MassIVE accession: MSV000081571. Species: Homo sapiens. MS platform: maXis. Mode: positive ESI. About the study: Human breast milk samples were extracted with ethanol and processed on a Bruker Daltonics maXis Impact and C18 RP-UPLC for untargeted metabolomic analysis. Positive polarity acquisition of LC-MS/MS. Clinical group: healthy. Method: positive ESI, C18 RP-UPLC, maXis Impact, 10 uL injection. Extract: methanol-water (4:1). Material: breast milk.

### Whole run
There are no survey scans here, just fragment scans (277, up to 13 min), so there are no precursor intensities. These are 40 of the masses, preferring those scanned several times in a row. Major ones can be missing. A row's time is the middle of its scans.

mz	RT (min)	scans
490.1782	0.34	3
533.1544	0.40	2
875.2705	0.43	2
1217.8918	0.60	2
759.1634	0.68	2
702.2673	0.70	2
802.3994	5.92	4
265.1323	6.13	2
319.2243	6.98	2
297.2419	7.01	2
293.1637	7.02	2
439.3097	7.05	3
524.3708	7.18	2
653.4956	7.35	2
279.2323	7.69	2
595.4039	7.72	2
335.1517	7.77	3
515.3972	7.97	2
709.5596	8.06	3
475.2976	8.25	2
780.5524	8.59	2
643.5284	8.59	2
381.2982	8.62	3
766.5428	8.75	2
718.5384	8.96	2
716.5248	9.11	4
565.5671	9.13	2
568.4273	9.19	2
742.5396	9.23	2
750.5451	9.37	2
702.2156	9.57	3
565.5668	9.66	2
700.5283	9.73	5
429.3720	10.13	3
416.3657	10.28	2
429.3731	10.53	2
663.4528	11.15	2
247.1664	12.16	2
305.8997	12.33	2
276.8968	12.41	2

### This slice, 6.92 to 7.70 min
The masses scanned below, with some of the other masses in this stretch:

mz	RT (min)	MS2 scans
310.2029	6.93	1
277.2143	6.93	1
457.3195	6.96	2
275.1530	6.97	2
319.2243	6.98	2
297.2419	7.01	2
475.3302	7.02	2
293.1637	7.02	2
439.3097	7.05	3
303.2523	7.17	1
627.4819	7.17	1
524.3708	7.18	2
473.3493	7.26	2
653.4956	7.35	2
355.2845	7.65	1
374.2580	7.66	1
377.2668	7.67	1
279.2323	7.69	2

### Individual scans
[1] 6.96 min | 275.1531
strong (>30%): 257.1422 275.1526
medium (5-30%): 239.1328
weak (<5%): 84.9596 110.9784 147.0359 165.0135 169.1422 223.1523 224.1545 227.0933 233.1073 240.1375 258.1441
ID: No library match. Formula: undetermined. Neutral losses: H2O to 257.1422, 2 H2O to 239.1328.

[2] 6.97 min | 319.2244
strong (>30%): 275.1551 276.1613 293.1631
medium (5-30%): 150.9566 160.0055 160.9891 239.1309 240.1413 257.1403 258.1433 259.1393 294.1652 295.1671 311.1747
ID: Ion formula C18H32NaO3+; adduct and structure open. This ion alone may not settle the call. Some main peaks are unassigned, so the spectrum may be mixed.

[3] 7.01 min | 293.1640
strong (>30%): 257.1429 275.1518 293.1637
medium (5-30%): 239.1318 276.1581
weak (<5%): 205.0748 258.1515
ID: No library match. Formula: undetermined. Neutral losses: 2 H2O to 257.1429, 3 H2O to 239.1318.

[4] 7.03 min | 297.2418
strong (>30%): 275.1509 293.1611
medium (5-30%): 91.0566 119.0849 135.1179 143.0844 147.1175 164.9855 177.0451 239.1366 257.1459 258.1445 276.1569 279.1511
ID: Tentative composition C18H33O3+. A better scan would help confirm this. Some main peaks are unassigned, so the spectrum may be mixed.

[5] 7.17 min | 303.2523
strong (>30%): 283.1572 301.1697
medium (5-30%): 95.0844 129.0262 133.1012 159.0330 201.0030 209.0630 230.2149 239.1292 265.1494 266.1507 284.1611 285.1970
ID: Ion formula C17H35O4+; adduct and structure open. A better scan would help confirm this. Some main peaks are unassigned, so the spectrum may be mixed.

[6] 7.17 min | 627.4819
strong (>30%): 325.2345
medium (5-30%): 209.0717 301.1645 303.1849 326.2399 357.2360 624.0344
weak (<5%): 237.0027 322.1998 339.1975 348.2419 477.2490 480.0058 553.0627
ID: Tentative composition C34H68NaO8+. A better scan would help confirm this.
Fragment ions:
301.1645 C15H25O6+
325.2345 C17H34NaO4+

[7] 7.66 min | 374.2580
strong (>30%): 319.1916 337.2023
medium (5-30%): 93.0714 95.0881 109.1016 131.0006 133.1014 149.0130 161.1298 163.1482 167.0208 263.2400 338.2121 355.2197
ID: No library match. Formula: undetermined. Small ions: 163.1482 C12H19+, 133.1014 C10H13+, 109.1016 C8H13+.

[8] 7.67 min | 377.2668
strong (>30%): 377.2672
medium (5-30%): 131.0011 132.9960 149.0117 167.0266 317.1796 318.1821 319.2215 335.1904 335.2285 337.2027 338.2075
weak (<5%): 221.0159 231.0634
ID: Ion formula C21H38NaO4+; adduct and structure open. This ion alone may not settle the call.

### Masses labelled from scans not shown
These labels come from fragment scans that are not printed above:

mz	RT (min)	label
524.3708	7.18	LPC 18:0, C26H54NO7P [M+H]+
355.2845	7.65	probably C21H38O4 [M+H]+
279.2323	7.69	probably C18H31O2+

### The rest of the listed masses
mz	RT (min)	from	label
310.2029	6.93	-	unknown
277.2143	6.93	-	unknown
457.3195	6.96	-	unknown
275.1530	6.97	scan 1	unknown
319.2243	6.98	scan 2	probably C18H32NaO3+ (the spectrum may be mixed)
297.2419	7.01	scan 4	tentatively C18H33O3+ (the spectrum may be mixed)
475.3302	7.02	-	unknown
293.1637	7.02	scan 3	unknown
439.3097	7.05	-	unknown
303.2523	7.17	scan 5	probably C17H35O4+ (the spectrum may be mixed)
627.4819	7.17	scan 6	tentatively C34H68NaO8+
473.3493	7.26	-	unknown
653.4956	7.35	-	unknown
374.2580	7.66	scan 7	unknown
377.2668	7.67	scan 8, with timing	probably [M+Na]+ of the molecule that gives 355.2845 (C21H38O4)

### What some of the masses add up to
- At 7.65 min, 2 masses probably come from one molecule, C21H38O4: 355.2845 [M+H]+ and 377.2668 [M+Na]+.